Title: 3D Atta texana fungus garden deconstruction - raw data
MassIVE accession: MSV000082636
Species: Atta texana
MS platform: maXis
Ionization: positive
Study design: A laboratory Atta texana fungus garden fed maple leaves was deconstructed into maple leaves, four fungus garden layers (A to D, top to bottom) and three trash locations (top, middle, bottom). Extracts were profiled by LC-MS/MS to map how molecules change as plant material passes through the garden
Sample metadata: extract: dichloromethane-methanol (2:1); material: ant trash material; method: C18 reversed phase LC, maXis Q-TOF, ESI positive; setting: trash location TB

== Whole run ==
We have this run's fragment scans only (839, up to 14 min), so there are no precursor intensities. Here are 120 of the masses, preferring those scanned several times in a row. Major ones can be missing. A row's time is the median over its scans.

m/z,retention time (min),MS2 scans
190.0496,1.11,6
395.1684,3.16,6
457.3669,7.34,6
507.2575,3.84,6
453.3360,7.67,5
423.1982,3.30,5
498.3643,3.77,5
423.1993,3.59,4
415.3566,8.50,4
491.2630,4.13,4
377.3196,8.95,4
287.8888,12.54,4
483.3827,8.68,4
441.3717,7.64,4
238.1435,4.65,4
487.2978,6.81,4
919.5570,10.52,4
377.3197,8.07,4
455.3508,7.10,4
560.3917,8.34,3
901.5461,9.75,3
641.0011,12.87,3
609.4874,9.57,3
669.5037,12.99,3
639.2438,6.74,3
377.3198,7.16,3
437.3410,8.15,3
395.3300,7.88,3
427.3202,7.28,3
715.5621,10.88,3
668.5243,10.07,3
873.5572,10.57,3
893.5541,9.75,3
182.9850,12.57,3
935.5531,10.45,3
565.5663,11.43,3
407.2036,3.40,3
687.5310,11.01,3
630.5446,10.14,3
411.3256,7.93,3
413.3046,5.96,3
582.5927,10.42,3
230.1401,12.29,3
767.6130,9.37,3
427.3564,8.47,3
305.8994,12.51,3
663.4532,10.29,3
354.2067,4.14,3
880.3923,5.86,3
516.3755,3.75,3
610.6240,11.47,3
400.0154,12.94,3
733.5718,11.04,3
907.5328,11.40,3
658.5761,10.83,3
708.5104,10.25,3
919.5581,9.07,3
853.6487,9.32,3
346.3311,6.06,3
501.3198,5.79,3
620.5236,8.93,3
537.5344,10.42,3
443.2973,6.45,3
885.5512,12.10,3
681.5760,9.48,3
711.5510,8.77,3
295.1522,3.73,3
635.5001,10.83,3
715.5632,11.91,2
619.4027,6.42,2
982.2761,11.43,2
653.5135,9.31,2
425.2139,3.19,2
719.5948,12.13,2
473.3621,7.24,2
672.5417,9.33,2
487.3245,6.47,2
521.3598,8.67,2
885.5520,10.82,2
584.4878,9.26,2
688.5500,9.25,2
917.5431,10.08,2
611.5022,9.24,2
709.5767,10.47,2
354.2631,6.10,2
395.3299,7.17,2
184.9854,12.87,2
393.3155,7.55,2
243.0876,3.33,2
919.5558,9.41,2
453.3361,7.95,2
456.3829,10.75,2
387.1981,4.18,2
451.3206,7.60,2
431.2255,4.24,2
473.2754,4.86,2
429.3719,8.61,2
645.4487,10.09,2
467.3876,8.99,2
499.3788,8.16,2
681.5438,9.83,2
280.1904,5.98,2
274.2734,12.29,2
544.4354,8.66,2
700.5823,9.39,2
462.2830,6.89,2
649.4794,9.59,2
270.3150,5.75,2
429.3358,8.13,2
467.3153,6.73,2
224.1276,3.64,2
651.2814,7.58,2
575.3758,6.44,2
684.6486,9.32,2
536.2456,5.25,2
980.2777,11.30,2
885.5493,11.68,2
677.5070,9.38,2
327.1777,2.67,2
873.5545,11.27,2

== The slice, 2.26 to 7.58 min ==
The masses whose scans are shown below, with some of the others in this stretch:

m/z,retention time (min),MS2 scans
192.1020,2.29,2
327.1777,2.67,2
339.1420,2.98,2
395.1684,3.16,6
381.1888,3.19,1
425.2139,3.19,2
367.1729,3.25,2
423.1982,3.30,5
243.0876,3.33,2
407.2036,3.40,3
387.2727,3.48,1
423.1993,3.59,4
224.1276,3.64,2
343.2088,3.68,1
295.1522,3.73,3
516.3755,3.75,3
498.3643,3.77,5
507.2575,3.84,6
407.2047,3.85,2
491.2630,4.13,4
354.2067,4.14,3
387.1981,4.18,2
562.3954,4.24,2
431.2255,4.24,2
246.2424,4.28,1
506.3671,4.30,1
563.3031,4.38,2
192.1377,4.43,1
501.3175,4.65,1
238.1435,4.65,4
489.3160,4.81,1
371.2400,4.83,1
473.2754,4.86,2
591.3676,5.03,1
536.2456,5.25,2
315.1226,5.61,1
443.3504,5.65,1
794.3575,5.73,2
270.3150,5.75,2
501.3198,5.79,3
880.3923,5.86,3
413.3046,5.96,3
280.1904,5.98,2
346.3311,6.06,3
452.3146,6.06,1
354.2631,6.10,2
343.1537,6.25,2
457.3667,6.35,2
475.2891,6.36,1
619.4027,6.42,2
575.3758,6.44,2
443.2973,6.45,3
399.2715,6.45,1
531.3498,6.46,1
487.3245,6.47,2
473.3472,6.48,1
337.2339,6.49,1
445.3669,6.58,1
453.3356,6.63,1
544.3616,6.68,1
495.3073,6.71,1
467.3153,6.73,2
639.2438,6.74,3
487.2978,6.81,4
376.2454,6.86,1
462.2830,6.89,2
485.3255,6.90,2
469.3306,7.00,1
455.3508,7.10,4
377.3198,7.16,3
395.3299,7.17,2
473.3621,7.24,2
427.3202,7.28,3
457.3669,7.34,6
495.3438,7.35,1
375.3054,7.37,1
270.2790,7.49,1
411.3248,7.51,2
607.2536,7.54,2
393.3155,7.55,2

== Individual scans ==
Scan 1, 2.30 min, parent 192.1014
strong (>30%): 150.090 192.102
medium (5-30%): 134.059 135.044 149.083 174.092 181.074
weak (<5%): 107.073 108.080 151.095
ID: Ion formula C11H14NO2+; adduct and structure open. Estimated probability 1.00. Likely class: Pyridines and derivatives.
Peak formulas, by exact mass:
  192.102 precursor
  174.092 C11H12NO+ loss of H2O
  150.090 C9H12NO+ loss of C2H2O
  149.083 C9H11NO+•
  135.044 C8H7O2+ loss of C3H7N
  134.059 C8H8NO+ loss of C3H6O
  107.073 C7H9N+•

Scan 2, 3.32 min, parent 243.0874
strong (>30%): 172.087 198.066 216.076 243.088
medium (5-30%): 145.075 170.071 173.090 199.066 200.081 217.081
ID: Neutral formula C12H10N4O2 ([M+H]+); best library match lumichrome, SMILES Cc1cc2nc3nc(O)nc(O)c3nc2cc1C. (Pteridines and derivatives).
Peak formulas, by exact mass:
  243.088 precursor
  216.076 C11H10N3O2+ loss of HCN
  200.081 C11H10N3O+ loss of HNCO
  198.066 C11H8N3O+ loss of CH3NO
  172.087 C10H10N3+ loss of C2HNO2
  170.071 C10H8N3+ loss of C2H3NO2
  145.075 C9H9N2+ loss of C3H2N2O2

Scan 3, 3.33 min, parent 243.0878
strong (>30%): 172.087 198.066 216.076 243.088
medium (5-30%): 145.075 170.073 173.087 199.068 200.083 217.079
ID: C12H10N4O2, seen as [M+H]+. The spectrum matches lumichrome, n1c2cc(C)c(C)cc2nc2nc(O)nc(O)c12 (MSI level 2). Class: Organoheterocyclic compounds / Pteridines and derivatives.
Peak formulas, by exact mass:
  243.088 precursor
  216.076 C11H10N3O2+ loss of HCN
  198.066 C11H8N3O+ loss of CH3NO
  172.087 C10H10N3+ loss of C2HNO2

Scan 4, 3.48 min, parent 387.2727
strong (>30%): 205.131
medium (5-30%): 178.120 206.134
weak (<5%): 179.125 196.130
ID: Ion formula C20H36N4NaO2+; adduct and structure open. Estimated probability 0.98.
Peak formulas, by exact mass:
  205.131 C10H18N2NaO+
  178.120 C9H17NNaO+

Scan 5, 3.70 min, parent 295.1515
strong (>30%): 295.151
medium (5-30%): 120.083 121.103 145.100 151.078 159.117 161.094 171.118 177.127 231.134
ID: Low-mass fragments fit 159.117 C12H15+, 145.100 C11H13+. Formula: undetermined. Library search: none.

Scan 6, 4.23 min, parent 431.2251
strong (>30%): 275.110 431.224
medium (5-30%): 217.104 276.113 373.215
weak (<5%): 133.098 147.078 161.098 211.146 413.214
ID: Candidate ion formulas, none certain: C23H29F2N4O2+ 0.13. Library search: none.

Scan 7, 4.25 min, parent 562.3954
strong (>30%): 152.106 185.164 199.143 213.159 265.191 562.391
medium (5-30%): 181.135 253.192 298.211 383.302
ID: Likely formula C30H51N5O5 ([M+H]+, ion C30H52N5O5+). Estimated probability 0.92. Likely class: Carboxylic acids and derivatives.
Peak formulas, by exact mass:
  562.391 precursor
  383.302 C20H39N4O3+
  298.211 C15H28N3O3+
  265.191 C15H25N2O2+
  213.159 C11H21N2O2+
  199.143 C10H19N2O2+
  185.164 C10H21N2O+
  152.106 C9H14NO+

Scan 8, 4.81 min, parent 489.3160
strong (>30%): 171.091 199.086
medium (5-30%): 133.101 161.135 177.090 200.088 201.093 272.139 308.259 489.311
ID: Low-mass fragments fit 171.091 C11H11N2+, 133.101 C10H13+. Formula: undetermined. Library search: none.

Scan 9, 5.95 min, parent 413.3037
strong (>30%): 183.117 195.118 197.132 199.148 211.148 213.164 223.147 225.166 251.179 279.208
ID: Ion formula C27H41O3+; adduct and structure open. Estimated probability 0.99. Likely class: Steroids and steroid derivatives.
Peak formulas, by exact mass:
  251.179 C19H23+
  213.164 C16H21+
  211.148 C16H19+
  199.148 C15H19+
  197.132 C15H17+
  195.118 C15H15+
  183.117 C14H15+

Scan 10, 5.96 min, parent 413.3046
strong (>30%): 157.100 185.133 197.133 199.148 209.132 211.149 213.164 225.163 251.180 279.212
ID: Ion formula C27H41O3+; adduct and structure open. Estimated probability 0.99. Likely class: Steroids and steroid derivatives.
Peak formulas, by exact mass:
  251.180 C19H23+
  225.163 C17H21+
  213.164 C16H21+
  211.149 C16H19+
  209.132 C16H17+
  199.148 C15H19+
  197.133 C15H17+
  185.133 C14H17+
  157.100 C12H13+

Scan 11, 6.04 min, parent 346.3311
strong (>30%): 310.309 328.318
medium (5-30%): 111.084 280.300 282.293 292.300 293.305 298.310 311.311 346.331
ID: Likely formula C20H43NO3 ([M+H]+, ion C20H44NO3+). Estimated probability 0.93.
Peak formulas, by exact mass:
  346.331 precursor
  310.309 C20H40NO+ loss of 2 H2O
  298.310 C19H40NO+ loss of CH4O2
  292.300 C20H38N+ loss of 3 H2O
  280.300 C19H38N+

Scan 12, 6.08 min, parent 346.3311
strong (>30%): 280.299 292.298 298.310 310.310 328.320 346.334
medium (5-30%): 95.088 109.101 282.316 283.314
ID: Likely formula C20H43NO3 ([M+H]+, ion C20H44NO3+). Estimated probability 0.94.
Peak formulas, by exact mass:
  346.334 precursor
  328.320 C20H42NO2+ loss of H2O
  310.310 C20H40NO+ loss of 2 H2O
  298.310 C19H40NO+ loss of CH4O2
  292.298 C20H38N+ loss of 3 H2O
  282.316 C19H40N+ loss of CH2O2 + H2O
  280.299 C19H38N+
  109.101 C8H13+

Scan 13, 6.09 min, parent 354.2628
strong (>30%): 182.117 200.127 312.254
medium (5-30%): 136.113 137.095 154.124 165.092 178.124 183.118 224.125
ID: Ion formula C20H36NO4+; adduct and structure open. Estimated probability 1.00.
Peak formulas, by exact mass:
  312.254 C18H34NO3+ loss of C2H2O
  200.127 C10H18NO3+
  182.117 C10H16NO2+
  137.095 C9H13O+
  136.113 C9H14N+

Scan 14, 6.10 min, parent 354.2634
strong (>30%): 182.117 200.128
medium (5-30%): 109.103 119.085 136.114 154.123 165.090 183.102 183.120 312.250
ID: Ion formula C20H36NO4+; adduct and structure open. Estimated probability 1.00.
Peak formulas, by exact mass:
  200.128 C10H18NO3+
  183.102 C10H15O3+
  182.117 C10H16NO2+
  154.123 C9H16NO+
  119.085 C9H11+

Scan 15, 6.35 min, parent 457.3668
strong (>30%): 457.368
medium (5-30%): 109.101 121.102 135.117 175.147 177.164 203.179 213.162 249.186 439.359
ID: Ion formula C30H49O3+; adduct and structure open. Estimated probability 1.00. Likely class: Prenol lipids.
Ranked candidates for C30H48O3 [M+H]+:
  Betulinic Acid, C=C(C)C1CCC2(C(=O)O)CCC3(C)C(CCC4C5(C)CCC(O)C(C)(C)C5CCC43C)C12 0.25
  none of these 0.75
Peak formulas, by exact mass:
  457.368 precursor
  203.179 C15H23+
  177.164 C13H21+
  175.147 C13H19+
  135.117 C10H15+
  121.102 C9H13+
  109.101 C8H13+

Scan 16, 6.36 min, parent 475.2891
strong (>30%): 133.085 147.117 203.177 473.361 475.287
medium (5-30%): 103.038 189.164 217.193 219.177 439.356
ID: Low-mass fragments fit 147.117 C11H15+, 103.038 C4H7O3+. Formula: undetermined. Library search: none.

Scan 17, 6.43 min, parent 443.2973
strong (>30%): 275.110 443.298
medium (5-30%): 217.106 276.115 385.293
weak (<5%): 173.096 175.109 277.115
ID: Likely formula C22H44O7 ([M+Na]+, ion C22H44NaO7+). Estimated probability 0.99.
Peak formulas, by exact mass:
  443.298 precursor
  275.110 C10H20NaO7+
  217.106 C10H17O5+

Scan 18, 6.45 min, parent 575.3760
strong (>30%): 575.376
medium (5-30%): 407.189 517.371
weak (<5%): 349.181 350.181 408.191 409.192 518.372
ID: Likely formula C28H56O10 ([M+Na]+, ion C28H56NaO10+). Estimated probability 0.99. Likely class: Carboxylic acids and derivatives.
Ranked candidates for C28H56O10 [M+Na]+:
  CCCCCCCCCCCCOCCOCCOCCOCCOCCOCCOCCOCC(=O)O 0.45
  CCCCCCCCCCCCOC(=O)COCCOCCOCCOCCOCCOCCOCCO (in silico) 0.05
  none of these 0.50
Peak formulas, by exact mass:
  575.376 precursor
  407.189 C16H32NaO10+

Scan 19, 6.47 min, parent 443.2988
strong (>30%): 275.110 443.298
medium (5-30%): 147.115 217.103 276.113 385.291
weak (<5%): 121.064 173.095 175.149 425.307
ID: Likely formula C22H44O7 ([M+Na]+, ion C22H44NaO7+). Estimated probability 0.94.
Peak formulas, by exact mass:
  443.298 precursor
  385.291 C20H42NaO5+ loss of C2H2O2
  275.110 C10H20NaO7+

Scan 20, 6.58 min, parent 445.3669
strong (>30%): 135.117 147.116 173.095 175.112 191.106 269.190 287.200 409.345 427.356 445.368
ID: Ion formula C29H49O3+; adduct and structure open. Estimated probability 1.00. Likely class: Steroids and steroid derivatives.
Peak formulas, by exact mass:
  445.368 precursor
  427.356 C29H47O2+ loss of H2O
  409.345 C29H45O+ loss of 2 H2O
  287.200 C19H27O2+
  191.106 C12H15O2+
  175.112 C12H15O+
  173.095 C12H13O+
  147.116 C11H15+
  135.117 C10H15+

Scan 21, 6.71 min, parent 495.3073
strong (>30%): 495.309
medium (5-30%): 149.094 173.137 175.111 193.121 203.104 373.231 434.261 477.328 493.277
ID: Formula: undetermined. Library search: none.

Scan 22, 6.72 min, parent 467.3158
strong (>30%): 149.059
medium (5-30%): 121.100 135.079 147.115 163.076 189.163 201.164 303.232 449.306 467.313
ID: Ion formula C30H43O4+; adduct and structure open. Estimated probability 0.99.
Peak formulas, by exact mass:
  467.313 precursor
  449.306 C30H41O3+ loss of H2O
  303.232 C20H31O2+
  201.164 C15H21+
  189.163 C14H21+
  163.076 C10H11O2+
  149.059 C9H9O2+

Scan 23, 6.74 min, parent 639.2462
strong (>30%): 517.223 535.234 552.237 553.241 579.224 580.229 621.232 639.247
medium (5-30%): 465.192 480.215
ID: Likely formula C35H34N4O8 ([M+H]+, ion C35H35N4O8+). Estimated probability 0.96. Likely class: Tetrapyrroles and derivatives.
Peak formulas, by exact mass:
  639.247 precursor
  621.232 C35H33N4O7+ loss of H2O
  580.229 C33H32N4O6+•
  579.224 C33H31N4O6+ loss of C2H4O2
  552.237 C34H34NO6+ loss of CHN3O2

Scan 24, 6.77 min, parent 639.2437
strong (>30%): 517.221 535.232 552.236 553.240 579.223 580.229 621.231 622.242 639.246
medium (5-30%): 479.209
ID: Likely formula C35H34N4O8 ([M+H]+, ion C35H35N4O8+). Estimated probability 0.92. Likely class: Tetrapyrroles and derivatives.
Peak formulas, by exact mass:
  639.246 precursor
  622.242 C35H34N4O7+•
  621.231 C35H33N4O7+ loss of H2O
  580.229 C33H32N4O6+•
  579.223 C33H31N4O6+ loss of C2H4O2

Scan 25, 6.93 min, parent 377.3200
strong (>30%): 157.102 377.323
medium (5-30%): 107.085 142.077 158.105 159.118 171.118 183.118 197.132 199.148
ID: Ion formula C28H41+; adduct and structure open. This ion alone may not settle the call. Estimated probability 0.95.
Peak formulas, by exact mass:
  377.323 precursor
  199.148 C15H19+
  197.132 C15H17+
  157.102 C12H13+
  107.085 C8H11+

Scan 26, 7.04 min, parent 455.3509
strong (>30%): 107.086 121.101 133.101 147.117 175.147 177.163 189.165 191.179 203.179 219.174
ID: Likely formula C30H46O3 ([M+H]+, ion C30H47O3+). Estimated probability 0.93. Likely class: Prenol lipids.
Peak formulas, by exact mass:
  219.174 C15H23O+
  203.179 C15H23+
  191.179 C14H23+
  177.163 C13H21+
  175.147 C13H19+
  147.117 C11H15+
  133.101 C10H13+
  121.101 C9H13+
  107.086 C8H11+

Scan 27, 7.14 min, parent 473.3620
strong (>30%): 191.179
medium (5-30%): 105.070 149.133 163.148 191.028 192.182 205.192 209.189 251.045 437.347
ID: Likely formula C30H48O4 ([M+H]+, ion C30H49O4+).

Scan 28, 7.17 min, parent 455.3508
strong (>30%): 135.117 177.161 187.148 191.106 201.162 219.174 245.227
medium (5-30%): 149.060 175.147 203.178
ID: Ion formula C30H47O3+; adduct and structure open. Estimated probability 0.99.
Peak formulas, by exact mass:
  245.227 C18H29+
  219.174 C15H23O+
  203.178 C15H23+
  191.106 C12H15O2+
  187.148 C14H19+
  175.147 C13H19+
  149.060 C9H9O2+
  135.117 C10H15+

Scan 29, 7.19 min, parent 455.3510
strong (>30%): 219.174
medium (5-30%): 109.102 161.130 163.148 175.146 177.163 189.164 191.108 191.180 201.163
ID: Likely formula C30H46O3 ([M+H]+, ion C30H47O3+). Estimated probability 0.94. Likely class: Prenol lipids.
Peak formulas, by exact mass:
  219.174 C15H23O+
  201.163 C15H21+
  191.180 C14H23+
  189.164 C14H21+
  177.163 C13H21+
  163.148 C12H19+

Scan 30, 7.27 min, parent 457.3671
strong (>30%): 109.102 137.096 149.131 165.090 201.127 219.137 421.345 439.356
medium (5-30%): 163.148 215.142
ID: Ion formula C30H49O3+; adduct and structure open. Estimated probability 1.00.
Peak formulas, by exact mass:
  439.356 C30H47O2+ loss of H2O
  421.345 C30H45O+ loss of 2 H2O
  219.137 C14H19O2+
  215.142 C15H19O+
  201.127 C14H17O+
  165.090 C10H13O2+
  163.148 C12H19+
  149.131 C11H17+
  137.096 C9H13O+
  109.102 C8H13+

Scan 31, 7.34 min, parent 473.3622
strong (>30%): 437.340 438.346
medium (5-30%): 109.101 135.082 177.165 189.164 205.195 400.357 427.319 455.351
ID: Likely formula C30H48O4 ([M+H]+, ion C30H49O4+). Estimated probability 0.96.
Peak formulas, by exact mass:
  455.351 C30H47O3+ loss of H2O
  437.340 C30H45O2+ loss of 2 H2O
  427.319 C28H43O3+ loss of C2H6O
  205.195 C15H25+
  189.164 C14H21+
  177.165 C13H21+
  109.101 C8H13+

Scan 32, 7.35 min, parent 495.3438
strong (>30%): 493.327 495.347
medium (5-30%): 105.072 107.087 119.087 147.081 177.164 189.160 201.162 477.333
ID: Tentative composition C30H48NaO4+.

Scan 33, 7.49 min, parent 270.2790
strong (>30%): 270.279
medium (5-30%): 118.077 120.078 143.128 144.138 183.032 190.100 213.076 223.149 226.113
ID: Tentative composition C17H36NO+.

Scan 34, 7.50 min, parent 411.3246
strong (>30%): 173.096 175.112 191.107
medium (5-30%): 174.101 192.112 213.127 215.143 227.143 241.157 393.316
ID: Ion formula C28H43O2+; adduct and structure open. Estimated probability 1.00. Likely class: Steroids and steroid derivatives.
Peak formulas, by exact mass:
  393.316 C28H41O+ loss of H2O
  241.157 C17H21O+
  227.143 C16H19O+
  215.143 C15H19O+
  213.127 C15H17O+
  191.107 C12H15O2+
  175.112 C12H15O+
  173.096 C12H13O+

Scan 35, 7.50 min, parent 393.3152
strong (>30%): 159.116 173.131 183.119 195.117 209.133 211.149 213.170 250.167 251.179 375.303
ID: Tentative composition C28H41O+.

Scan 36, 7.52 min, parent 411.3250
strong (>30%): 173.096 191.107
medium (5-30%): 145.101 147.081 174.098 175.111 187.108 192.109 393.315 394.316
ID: Ion formula C28H43O2+; adduct and structure open. Estimated probability 1.00. Likely class: Steroids and steroid derivatives.
Peak formulas, by exact mass:
  393.315 C28H41O+ loss of H2O
  191.107 C12H15O2+
  175.111 C12H15O+
  173.096 C12H13O+
  147.081 C10H11O+
  145.101 C11H13+

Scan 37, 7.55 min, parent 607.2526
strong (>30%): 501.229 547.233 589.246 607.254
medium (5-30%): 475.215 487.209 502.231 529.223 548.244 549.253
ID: Tentative composition C35H35N4O6+.

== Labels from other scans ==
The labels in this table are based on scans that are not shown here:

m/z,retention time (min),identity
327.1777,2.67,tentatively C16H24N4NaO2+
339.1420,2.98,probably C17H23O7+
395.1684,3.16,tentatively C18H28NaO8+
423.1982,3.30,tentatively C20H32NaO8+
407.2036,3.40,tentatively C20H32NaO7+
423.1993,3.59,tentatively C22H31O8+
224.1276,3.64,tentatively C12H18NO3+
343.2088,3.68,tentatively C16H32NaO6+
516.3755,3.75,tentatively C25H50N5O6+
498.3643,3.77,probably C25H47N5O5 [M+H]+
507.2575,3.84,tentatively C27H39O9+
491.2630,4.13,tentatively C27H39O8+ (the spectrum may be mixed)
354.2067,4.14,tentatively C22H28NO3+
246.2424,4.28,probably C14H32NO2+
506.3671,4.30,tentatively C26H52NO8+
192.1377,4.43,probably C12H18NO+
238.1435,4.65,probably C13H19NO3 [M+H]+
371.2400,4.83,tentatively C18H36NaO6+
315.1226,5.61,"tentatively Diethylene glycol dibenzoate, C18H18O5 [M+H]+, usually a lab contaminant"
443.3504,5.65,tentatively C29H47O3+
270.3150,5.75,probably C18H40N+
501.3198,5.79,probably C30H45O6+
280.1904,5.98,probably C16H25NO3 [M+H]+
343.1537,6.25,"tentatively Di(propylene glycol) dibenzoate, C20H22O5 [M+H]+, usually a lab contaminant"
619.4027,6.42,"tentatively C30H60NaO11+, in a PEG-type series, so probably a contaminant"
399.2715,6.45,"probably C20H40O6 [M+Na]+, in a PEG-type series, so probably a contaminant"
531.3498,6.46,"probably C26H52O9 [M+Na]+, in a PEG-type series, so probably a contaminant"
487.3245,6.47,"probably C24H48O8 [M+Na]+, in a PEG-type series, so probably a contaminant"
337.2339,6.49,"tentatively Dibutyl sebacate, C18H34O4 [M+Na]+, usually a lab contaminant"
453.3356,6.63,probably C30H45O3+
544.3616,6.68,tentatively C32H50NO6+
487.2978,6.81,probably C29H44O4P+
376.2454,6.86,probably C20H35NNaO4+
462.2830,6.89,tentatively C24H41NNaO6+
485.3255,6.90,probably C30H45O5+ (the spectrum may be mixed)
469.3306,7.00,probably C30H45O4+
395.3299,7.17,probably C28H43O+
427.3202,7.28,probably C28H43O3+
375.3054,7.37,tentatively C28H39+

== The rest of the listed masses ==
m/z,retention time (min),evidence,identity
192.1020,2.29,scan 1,C11H14NO2+
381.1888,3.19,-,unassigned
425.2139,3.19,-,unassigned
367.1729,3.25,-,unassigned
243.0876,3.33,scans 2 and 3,"putatively lumichrome, C12H10N4O2 [M+H]+"
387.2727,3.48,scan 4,C20H36N4NaO2+
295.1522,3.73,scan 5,unassigned
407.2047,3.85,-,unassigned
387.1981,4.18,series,"likely a PEG-type polymer or detergent, in a series 44.026 Da apart in neutral mass"
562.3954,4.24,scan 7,probably C30H51N5O5 [M+H]+
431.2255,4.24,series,"likely a PEG-type polymer or detergent, in a series 44.026 Da apart in neutral mass"
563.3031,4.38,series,"likely a PEG-type polymer or detergent, in a series 44.026 Da apart in neutral mass"
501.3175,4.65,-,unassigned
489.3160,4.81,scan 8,unassigned
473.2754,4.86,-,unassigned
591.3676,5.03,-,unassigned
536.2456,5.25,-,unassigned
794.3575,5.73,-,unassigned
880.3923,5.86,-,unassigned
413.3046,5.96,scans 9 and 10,C27H41O3+
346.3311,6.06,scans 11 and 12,probably C20H43NO3 [M+H]+
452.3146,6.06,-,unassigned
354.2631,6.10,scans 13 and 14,C20H36NO4+
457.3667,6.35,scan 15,C30H49O3+
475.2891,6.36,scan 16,unassigned
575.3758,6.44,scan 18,"probably C28H56O10 [M+Na]+, in a PEG-type series, so probably a contaminant"
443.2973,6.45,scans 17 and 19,"probably C22H44O7 [M+Na]+, in a PEG-type series, so probably a contaminant"
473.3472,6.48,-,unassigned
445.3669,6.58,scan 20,C29H49O3+
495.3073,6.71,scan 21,unassigned
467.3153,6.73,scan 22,C30H43O4+
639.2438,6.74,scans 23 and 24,probably C35H34N4O8 [M+H]+
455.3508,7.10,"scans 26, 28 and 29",probably C30H46O3 [M+H]+
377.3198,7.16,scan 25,probably C28H41+
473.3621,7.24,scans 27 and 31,probably C30H48O4 [M+H]+
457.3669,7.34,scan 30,C30H49O3+
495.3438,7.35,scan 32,tentatively C30H48NaO4+
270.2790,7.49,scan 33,tentatively C17H36NO+
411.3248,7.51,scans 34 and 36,C28H43O2+
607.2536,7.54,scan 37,tentatively C35H35N4O6+
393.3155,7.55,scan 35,tentatively C28H41O+